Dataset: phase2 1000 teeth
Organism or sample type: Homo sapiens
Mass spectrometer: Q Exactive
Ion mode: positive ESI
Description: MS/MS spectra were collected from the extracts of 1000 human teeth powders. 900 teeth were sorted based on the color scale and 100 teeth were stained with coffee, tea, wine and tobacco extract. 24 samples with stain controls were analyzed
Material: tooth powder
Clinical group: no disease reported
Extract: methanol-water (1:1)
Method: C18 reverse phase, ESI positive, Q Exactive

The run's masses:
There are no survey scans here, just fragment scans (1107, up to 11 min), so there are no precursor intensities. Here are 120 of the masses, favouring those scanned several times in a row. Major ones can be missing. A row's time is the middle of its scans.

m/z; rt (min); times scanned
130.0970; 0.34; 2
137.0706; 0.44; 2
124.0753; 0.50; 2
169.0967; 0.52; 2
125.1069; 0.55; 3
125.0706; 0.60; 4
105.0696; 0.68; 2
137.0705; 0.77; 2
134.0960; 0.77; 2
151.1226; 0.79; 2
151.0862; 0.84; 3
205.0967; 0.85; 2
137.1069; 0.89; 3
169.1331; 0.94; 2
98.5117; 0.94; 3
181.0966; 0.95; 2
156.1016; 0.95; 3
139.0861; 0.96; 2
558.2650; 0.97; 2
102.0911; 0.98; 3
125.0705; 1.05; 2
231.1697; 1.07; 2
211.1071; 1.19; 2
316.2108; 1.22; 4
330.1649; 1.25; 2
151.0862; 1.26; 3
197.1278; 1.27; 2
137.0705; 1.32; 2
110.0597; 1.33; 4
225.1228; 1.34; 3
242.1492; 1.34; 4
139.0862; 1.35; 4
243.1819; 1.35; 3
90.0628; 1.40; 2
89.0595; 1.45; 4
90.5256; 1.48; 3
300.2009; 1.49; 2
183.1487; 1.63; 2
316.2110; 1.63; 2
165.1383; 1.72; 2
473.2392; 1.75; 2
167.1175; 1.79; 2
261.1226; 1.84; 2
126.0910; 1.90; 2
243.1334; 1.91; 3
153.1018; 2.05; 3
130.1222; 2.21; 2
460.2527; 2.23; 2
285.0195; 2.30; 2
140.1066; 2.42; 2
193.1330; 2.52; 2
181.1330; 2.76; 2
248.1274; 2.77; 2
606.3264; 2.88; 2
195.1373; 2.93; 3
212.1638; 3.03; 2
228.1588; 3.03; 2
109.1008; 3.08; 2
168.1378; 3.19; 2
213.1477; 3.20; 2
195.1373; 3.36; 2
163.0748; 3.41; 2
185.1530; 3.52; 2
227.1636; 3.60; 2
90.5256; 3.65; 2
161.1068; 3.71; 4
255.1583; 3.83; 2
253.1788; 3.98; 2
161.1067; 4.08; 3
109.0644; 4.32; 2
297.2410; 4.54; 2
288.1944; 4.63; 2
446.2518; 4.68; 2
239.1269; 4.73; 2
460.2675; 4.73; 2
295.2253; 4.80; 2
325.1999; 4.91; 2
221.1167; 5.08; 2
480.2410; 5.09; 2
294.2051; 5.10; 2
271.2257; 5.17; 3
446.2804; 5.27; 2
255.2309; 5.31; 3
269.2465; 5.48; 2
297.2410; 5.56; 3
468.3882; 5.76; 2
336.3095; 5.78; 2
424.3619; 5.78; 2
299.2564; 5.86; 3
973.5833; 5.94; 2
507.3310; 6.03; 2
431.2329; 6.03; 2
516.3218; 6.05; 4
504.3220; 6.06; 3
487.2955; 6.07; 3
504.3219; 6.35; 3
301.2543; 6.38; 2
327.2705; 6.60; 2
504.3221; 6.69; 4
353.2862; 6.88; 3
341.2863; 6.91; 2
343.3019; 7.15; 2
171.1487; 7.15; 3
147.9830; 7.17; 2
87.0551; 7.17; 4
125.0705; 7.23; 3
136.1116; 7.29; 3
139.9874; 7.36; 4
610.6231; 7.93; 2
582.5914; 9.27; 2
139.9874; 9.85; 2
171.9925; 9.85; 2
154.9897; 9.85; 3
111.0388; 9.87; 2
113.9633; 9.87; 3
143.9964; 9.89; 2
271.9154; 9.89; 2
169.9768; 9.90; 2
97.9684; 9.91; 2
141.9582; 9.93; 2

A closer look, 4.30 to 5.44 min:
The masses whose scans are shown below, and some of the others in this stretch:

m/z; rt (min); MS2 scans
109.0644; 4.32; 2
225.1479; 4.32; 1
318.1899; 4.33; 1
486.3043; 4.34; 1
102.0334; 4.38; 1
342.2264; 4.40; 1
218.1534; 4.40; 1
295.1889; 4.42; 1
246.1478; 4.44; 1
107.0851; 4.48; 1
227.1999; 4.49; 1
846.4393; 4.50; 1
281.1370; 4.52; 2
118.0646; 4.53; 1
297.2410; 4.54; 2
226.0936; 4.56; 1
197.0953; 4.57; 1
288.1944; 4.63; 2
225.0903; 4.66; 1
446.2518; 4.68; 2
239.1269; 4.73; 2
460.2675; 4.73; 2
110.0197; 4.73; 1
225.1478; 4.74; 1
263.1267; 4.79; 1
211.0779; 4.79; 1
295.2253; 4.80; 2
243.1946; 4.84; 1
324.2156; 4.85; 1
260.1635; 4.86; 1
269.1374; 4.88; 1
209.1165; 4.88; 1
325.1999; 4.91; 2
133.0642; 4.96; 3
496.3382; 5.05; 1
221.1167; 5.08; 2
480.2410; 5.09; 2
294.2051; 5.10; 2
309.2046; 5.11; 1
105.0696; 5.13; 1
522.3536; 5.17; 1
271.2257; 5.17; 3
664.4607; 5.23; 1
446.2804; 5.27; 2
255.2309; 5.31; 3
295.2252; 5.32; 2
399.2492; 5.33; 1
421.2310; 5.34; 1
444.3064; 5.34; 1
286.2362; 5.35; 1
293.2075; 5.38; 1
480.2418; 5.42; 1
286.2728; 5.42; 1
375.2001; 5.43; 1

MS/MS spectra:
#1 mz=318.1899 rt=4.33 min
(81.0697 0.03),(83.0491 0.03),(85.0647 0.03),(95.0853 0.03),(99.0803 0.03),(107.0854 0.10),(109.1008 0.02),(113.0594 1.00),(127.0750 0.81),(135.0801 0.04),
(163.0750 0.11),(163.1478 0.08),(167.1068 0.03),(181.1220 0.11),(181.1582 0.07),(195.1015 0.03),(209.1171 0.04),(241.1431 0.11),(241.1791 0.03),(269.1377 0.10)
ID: Ion C15H28NO6+, likely [M+NH4]+ of C15H24O6; structure open. Confidence 0.95.
Peaks: 269.1377 = C14H21O5+; 241.1431 = C13H21O4+ (loss of C2H7NO2); 209.1171 = C12H17O3+; 181.1582 = C12H21O+; 181.1220 = C11H17O2+; 163.1478 = C12H19+; 163.0750 = C10H11O2+; 135.0801 = C9H11O+; 127.0750 = C7H11O2+; 113.0594 = C6H9O2+; 107.0854 = C8H11+

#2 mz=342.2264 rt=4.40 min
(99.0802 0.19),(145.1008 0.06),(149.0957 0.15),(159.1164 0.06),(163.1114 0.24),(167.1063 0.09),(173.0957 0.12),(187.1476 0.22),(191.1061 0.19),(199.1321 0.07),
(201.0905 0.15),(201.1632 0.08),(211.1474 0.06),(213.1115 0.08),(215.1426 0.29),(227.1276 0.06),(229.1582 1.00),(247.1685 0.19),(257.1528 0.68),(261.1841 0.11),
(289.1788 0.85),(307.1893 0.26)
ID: Ion C18H32NO5+, likely [M+NH4]+ of C18H28O5; structure open. Confidence 0.98.
Possible structures for C18H28O5 [M+NH4]+ (probability): CC=C(C)C1CC=C(C)C(O)CC(=O)CC(OC)C(C)C(=O)O1 12%; something else 88%
Peaks: 307.1893 = C18H27O4+ (loss of H2O + NH3); 289.1788 = C18H25O3+ (loss of 2 H2O + NH3); 261.1841 = C17H25O2+; 257.1528 = C17H21O2+; 247.1685 = C16H23O2+; 229.1582 = C16H21O+; 227.1276 = C12H19O4+; 215.1426 = C15H19O+; 213.1115 = C11H17O4+; 211.1474 = C16H19+; 201.1632 = C15H21+; 199.1321 = C11H19O3+; 187.1476 = C14H19+; 173.0957 = C12H13O+; 167.1063 = C10H15O2+; 163.1114 = C11H15O+; 159.1164 = C12H15+; 149.0957 = C10H13O+; 145.1008 = C11H13+; 99.0802 = C6H11O+

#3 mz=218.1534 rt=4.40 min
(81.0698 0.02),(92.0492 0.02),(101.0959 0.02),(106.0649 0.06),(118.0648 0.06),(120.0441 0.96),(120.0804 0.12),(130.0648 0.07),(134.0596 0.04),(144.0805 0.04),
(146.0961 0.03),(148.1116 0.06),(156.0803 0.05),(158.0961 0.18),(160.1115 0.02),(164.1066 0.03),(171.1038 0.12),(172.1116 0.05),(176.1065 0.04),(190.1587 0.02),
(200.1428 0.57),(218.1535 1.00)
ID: Ion C14H20NO+, likely [M+H]+ of C14H19NO; structure open. Confidence 0.75.
Peaks: 218.1535 = precursor; 200.1428 = C14H18N+ (loss of H2O); 172.1116 = C12H14N+ (loss of C2H6O); 171.1038 = C12H13N+•; 158.0961 = C11H12N+ (loss of C3H8O); 156.0803 = C11H10N+; 148.1116 = C10H14N+ (loss of C4H6O); 134.0596 = C8H8NO+ (loss of C6H12); 130.0648 = C9H8N+ (loss of C5H12O); 120.0804 = C8H10N+ (loss of C6H10O); 120.0441 = C7H6NO+ (loss of C7H14); 118.0648 = C8H8N+; 106.0649 = C7H8N+

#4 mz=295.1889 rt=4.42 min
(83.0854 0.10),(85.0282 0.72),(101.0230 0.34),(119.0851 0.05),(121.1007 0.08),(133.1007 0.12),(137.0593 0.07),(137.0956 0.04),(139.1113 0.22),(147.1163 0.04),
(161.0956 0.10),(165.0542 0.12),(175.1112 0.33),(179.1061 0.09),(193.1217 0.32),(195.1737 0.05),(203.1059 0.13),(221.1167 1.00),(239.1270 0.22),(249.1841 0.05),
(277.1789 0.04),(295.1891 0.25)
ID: Ion C17H27O4+, likely [M+H]+ of C17H26O4; structure open. Confidence 0.87.
Peaks: 295.1891 = precursor; 249.1841 = C16H25O2+ (loss of CH2O2); 239.1270 = C13H19O4+ (loss of C4H8); 221.1167 = C13H17O3+ (loss of C4H10O); 195.1737 = C13H23O+; 193.1217 = C12H17O2+; 179.1061 = C11H15O2+; 175.1112 = C12H15O+; 165.0542 = C9H9O3+; 161.0956 = C11H13O+; 139.1113 = C9H15O+; 137.0956 = C9H13O+; 137.0593 = C8H9O2+; 133.1007 = C10H13+; 121.1007 = C9H13+; 119.0851 = C9H11+; 101.0230 = C4H5O3+; 85.0282 = C4H5O2+; 83.0854 = C6H11+

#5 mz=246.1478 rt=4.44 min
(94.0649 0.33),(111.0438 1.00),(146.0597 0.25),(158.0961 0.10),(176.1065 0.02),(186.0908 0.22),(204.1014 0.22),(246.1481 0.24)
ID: Ion C15H20NO2+, likely [M+H]+ of C15H19NO2; structure open. Confidence 0.82.
Peaks: 246.1481 = precursor; 204.1014 = C12H14NO2+ (loss of C3H6); 186.0908 = C12H12NO+ (loss of C3H8O); 158.0961 = C11H12N+ (loss of C4H8O2); 146.0597 = C9H8NO+; 111.0438 = C6H7O2+; 94.0649 = C6H8N+

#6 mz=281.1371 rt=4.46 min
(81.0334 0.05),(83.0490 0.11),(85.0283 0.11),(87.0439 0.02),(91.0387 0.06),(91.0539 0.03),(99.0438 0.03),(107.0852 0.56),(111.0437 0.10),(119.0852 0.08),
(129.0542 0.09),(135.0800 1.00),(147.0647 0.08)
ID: The ion is C15H21O5+. Confidence 0.99.
Possible structures for C15H22O6 [M+H-H2O]+ (probability): Cc1ccc(C2OC(CO)C(O)C(C(O)CO)O2)cc1C 9%; Cc1ccc(C2OCC(O)C(C(O)C(O)CO)O2)c(C)c1 5%; something else 86%
Peaks: 147.0647 = C6H11O4+; 135.0800 = C9H11O+; 129.0542 = C6H9O3+; 119.0852 = C9H11+; 111.0437 = C6H7O2+; 107.0852 = C8H11+; 91.0387 = C3H7O3+; 85.0283 = C4H5O2+; 83.0490 = C5H7O+; 81.0334 = C5H5O+

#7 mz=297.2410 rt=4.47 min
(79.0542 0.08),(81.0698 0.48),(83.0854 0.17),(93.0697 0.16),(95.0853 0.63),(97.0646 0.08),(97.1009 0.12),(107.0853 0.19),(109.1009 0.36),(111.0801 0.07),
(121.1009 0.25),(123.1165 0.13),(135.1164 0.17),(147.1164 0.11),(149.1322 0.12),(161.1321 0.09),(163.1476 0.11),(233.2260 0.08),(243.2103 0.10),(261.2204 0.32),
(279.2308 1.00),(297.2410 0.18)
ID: The ion is C18H33O3+. Confidence 1.00.
Peaks: 297.2410 = precursor; 279.2308 = C18H31O2+ (loss of H2O); 261.2204 = C18H29O+ (loss of 2 H2O); 243.2103 = C18H27+ (loss of 3 H2O); 233.2260 = C17H29+ (loss of CH2O2 + H2O); 163.1476 = C12H19+; 161.1321 = C12H17+; 149.1322 = C11H17+; 147.1164 = C11H15+; 135.1164 = C10H15+; 123.1165 = C9H15+; 121.1009 = C9H13+; 111.0801 = C7H11O+; 109.1009 = C8H13+; 107.0853 = C8H11+; 97.1009 = C7H13+; 97.0646 = C6H9O+; 95.0853 = C7H11+; 93.0697 = C7H9+; 83.0854 = C6H11+; 81.0698 = C6H9+; 79.0542 = C6H7+

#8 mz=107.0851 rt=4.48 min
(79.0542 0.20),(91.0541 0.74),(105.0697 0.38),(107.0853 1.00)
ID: The ion is C8H11+. Confidence 1.00.
Possible structures for C8H12O [M+H-H2O]+ (probability): 2,5-dimethylcyclohexa-2,4-dien-1-ol, CC1=CC=C(C)C(O)C1 7%; 1,5-dimethylcyclohexa-2,4-dien-1-ol, CC1=CC=CC(C)(O)C1 6%; 1,4-dimethylcyclohexa-2,4-dien-1-ol, CC1=CCC(C)(O)C=C1 5%; something else 82%
Peaks: 107.0853 = precursor; 91.0541 = C7H7+ (loss of CH4); 79.0542 = C6H7+ (loss of C2H4)

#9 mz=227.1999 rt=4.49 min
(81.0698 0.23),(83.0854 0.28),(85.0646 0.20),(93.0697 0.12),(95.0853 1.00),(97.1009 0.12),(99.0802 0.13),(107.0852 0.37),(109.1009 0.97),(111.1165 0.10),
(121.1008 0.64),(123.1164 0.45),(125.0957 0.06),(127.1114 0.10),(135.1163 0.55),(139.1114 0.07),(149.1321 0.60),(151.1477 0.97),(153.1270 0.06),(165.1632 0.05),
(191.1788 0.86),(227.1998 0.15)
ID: The ion is C14H27O2+. Confidence 1.00.
Peaks: 227.1998 = precursor; 191.1788 = C14H23+ (loss of 2 H2O); 165.1632 = C12H21+ (loss of C2H6O2); 153.1270 = C10H17O+ (loss of C4H10O); 151.1477 = C11H19+ (loss of C3H8O2); 149.1321 = C11H17+; 139.1114 = C9H15O+ (loss of C5H12O); 127.1114 = C8H15O+; 125.0957 = C8H13O+; 123.1164 = C9H15+; 121.1008 = C9H13+; 111.1165 = C8H15+; 109.1009 = C8H13+; 107.0852 = C8H11+; 99.0802 = C6H11O+; 97.1009 = C7H13+; 95.0853 = C7H11+; 93.0697 = C7H9+; 85.0646 = C5H9O+; 83.0854 = C6H11+; 81.0698 = C6H9+

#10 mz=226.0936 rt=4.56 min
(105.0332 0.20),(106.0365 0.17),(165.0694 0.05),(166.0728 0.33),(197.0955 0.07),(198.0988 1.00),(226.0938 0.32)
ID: The ion is C15H13O2+. What was isolated is the M+1 isotope of that ion.

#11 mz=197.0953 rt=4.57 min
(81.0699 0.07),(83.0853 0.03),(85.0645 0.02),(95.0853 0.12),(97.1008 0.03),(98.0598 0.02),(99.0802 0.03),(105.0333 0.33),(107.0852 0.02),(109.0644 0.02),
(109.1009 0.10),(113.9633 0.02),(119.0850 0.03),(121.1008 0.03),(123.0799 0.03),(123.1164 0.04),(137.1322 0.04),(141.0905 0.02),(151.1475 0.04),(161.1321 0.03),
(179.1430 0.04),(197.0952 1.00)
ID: Ion C14H13O+, likely [M+H]+ of C14H12O; structure open.

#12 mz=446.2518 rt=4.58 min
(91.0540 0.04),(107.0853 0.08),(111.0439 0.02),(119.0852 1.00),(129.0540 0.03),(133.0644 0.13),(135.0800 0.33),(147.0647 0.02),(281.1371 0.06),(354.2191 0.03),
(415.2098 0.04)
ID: The ion is C25H36NO6+. Confidence 1.00.
Peaks: 281.1371 = C15H21O5+; 135.0800 = C9H11O+; 133.0644 = C9H9O+; 119.0852 = C9H11+; 107.0853 = C8H11+

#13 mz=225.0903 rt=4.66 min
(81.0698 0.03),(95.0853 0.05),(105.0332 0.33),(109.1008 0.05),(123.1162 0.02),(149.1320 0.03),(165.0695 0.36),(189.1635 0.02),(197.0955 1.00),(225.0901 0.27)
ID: The ion is C15H13O2+. Confidence 1.00.
Peaks: 225.0901 = precursor; 197.0955 = C14H13O+ (loss of CO); 165.0695 = C13H9+ (loss of C2H4O2); 105.0332 = C7H5O+

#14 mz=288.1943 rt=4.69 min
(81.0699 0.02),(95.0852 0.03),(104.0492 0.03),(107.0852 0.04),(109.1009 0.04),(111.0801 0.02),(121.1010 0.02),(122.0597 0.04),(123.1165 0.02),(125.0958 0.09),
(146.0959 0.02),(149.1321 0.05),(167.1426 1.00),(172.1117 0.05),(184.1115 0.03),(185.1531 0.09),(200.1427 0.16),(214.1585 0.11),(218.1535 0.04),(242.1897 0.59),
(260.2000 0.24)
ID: The ion is C18H26NO2+. Confidence 0.99.
Peaks: 260.2000 = C17H26NO+ (loss of CO); 242.1897 = C17H24N+ (loss of CH2O2); 218.1535 = C14H20NO+ (loss of C4H6O); 214.1585 = C15H20N+ (loss of C3H6O2); 200.1427 = C14H18N+ (loss of C4H8O2); 185.1531 = C11H21O2+; 172.1117 = C12H14N+; 167.1426 = C11H19O+; 149.1321 = C11H17+; 125.0958 = C8H13O+; 122.0597 = C7H8NO+

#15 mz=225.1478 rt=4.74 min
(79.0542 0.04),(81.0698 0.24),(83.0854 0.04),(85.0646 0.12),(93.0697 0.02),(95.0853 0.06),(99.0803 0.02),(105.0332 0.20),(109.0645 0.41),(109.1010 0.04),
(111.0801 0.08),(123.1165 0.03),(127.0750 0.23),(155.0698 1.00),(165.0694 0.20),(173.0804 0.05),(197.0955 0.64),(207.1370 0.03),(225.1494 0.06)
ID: The ion is C13H21O3+. Confidence 1.00.
Peaks: 225.1494 = precursor; 155.0698 = C8H11O3+ (loss of C5H10); 127.0750 = C7H11O2+ (loss of C6H10O); 111.0801 = C7H11O+; 109.1010 = C8H13+; 109.0645 = C7H9O+; 105.0332 = C7H5O+; 95.0853 = C7H11+; 85.0646 = C5H9O+; 83.0854 = C6H11+; 81.0698 = C6H9+; 79.0542 = C6H7+

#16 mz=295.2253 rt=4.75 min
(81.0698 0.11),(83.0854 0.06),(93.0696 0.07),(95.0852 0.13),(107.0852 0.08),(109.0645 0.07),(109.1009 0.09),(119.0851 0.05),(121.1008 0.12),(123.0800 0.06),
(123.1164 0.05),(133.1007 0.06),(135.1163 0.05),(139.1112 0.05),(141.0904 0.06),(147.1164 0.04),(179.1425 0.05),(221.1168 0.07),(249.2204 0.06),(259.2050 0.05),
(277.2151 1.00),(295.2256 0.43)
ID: The ion is C18H31O3+. Confidence 1.00.
Peaks: 295.2256 = precursor; 277.2151 = C18H29O2+ (loss of H2O); 259.2050 = C18H27O+ (loss of 2 H2O); 249.2204 = C17H29O+ (loss of CH2O2); 179.1425 = C12H19O+; 147.1164 = C11H15+; 141.0904 = C8H13O2+; 139.1112 = C9H15O+; 135.1163 = C10H15+; 133.1007 = C10H13+; 123.1164 = C9H15+; 123.0800 = C8H11O+; 121.1008 = C9H13+; 119.0851 = C9H11+; 109.1009 = C8H13+; 109.0645 = C7H9O+; 107.0852 = C8H11+; 95.0852 = C7H11+; 93.0696 = C7H9+; 83.0854 = C6H11+; 81.0698 = C6H9+

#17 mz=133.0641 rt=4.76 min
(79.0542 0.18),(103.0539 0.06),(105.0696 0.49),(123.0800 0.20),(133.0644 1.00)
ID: The ion is C9H9O+. Confidence 1.00.
Peaks: 133.0644 = precursor; 105.0696 = C8H9+ (loss of CO); 103.0539 = C8H7+ (loss of CH2O); 79.0542 = C6H7+ (loss of C3H2O)

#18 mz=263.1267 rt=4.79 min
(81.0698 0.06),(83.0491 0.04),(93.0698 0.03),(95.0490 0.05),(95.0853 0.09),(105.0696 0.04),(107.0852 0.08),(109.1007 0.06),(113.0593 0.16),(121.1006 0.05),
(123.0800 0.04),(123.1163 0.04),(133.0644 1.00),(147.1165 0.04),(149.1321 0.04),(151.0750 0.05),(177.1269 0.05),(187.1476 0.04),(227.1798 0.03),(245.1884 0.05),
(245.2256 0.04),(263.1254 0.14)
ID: The ion is C15H19O4+. Confidence 1.00.
Peaks: 263.1254 = precursor; 177.1269 = C12H17O+ (loss of C3H2O3); 151.0750 = C9H11O2+; 133.0644 = C9H9O+; 123.1163 = C9H15+; 121.1006 = C9H13+; 113.0593 = C6H9O2+; 109.1007 = C8H13+; 107.0852 = C8H11+; 95.0853 = C7H11+; 95.0490 = C6H7O+; 83.0491 = C5H7O+; 81.0698 = C6H9+

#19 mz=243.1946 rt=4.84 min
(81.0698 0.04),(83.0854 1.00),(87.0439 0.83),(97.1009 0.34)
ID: The ion is C14H27O3+. Confidence 1.00.
Peaks: 97.1009 = C7H13+; 87.0439 = C4H7O2+; 83.0854 = C6H11+; 81.0698 = C6H9+

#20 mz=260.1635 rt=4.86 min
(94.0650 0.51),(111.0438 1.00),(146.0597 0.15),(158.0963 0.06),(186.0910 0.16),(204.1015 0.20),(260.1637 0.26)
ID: The ion is C16H22NO2+. Confidence 0.99. Likely class: Benzene and substituted derivatives.
Peaks: 260.1637 = precursor; 204.1015 = C12H14NO2+ (loss of C4H8); 186.0910 = C12H12NO+ (loss of C4H10O); 158.0963 = C11H12N+; 146.0597 = C9H8NO+; 111.0438 = C6H7O2+; 94.0650 = C6H8N+

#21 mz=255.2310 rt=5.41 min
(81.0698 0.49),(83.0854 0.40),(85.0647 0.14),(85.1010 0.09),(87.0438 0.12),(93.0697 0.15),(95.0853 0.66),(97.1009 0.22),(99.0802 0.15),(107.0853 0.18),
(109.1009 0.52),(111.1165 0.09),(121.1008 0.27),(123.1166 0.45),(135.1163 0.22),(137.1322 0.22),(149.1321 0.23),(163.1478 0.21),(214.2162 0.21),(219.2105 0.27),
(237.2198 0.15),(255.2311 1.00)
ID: The ion is C16H31O2+. Confidence 1.00.
Peaks: 255.2311 = precursor; 237.2198 = C16H29O+ (loss of H2O); 219.2105 = C16H27+ (loss of 2 H2O); 137.1322 = C10H17+; 135.1163 = C10H15+; 123.1166 = C9H15+; 121.1008 = C9H13+; 111.1165 = C8H15+; 109.1009 = C8H13+; 107.0853 = C8H11+; 99.0802 = C6H11O+; 97.1009 = C7H13+; 95.0853 = C7H11+; 93.0697 = C7H9+; 87.0438 = C4H7O2+; 85.1010 = C6H13+; 85.0647 = C5H9O+; 83.0854 = C6H11+; 81.0698 = C6H9+

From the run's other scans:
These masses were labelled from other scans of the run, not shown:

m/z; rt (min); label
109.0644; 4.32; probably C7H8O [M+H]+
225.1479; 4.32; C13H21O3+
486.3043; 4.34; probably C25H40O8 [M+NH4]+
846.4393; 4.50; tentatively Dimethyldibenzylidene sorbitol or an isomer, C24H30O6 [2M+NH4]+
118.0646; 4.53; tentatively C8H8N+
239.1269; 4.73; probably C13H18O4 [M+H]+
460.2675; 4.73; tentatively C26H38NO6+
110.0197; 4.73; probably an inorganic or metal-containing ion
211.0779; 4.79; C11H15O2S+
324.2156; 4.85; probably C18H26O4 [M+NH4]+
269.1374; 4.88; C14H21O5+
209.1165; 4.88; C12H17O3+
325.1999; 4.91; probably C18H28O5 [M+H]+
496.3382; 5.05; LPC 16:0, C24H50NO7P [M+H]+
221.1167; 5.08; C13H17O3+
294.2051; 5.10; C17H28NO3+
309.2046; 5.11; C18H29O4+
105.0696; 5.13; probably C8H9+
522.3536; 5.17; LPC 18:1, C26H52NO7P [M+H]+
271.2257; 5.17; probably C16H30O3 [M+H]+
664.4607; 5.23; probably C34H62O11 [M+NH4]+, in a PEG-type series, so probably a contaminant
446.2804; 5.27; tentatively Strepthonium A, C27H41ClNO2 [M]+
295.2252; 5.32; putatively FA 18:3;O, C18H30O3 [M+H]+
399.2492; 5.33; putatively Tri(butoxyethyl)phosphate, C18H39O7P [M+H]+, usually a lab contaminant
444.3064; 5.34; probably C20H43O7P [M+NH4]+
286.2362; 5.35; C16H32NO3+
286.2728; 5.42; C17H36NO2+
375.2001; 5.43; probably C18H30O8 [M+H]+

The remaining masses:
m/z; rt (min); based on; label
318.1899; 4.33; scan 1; probably C15H24O6 [M+NH4]+
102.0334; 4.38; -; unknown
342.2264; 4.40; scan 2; probably C18H28O5 [M+NH4]+
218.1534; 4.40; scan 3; probably C14H19NO [M+H]+
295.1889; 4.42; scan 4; probably C17H26O4 [M+H]+
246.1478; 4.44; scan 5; probably C15H19NO2 [M+H]+
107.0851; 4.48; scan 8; C8H11+
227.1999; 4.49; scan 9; C14H27O2+
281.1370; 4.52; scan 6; C15H21O5+
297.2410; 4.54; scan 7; C18H33O3+
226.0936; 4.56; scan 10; perhaps an isotope peak of C15H13O2+
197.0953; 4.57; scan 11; probably C14H12O [M+H]+
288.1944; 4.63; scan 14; C18H26NO2+
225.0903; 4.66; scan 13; C15H13O2+
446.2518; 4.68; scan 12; C25H36NO6+
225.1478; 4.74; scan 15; C13H21O3+
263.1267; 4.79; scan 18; C15H19O4+
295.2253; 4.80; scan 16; C18H31O3+
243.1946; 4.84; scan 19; C14H27O3+
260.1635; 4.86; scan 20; C16H22NO2+
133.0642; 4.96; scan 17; C9H9O+
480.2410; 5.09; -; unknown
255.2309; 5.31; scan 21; C16H31O2+
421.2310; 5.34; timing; probably [M+Na]+ of the molecule that gives 399.2492 (putatively Tri(butoxyethyl)phosphate), usually a lab contaminant
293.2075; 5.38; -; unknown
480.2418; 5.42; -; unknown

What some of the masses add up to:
- At 5.33 min, 2 masses probably come from one molecule, putatively Tri(butoxyethyl)phosphate (C18H39O7P), usually a lab contaminant: 399.2492 [M+H]+ and 421.2310 [M+Na]+.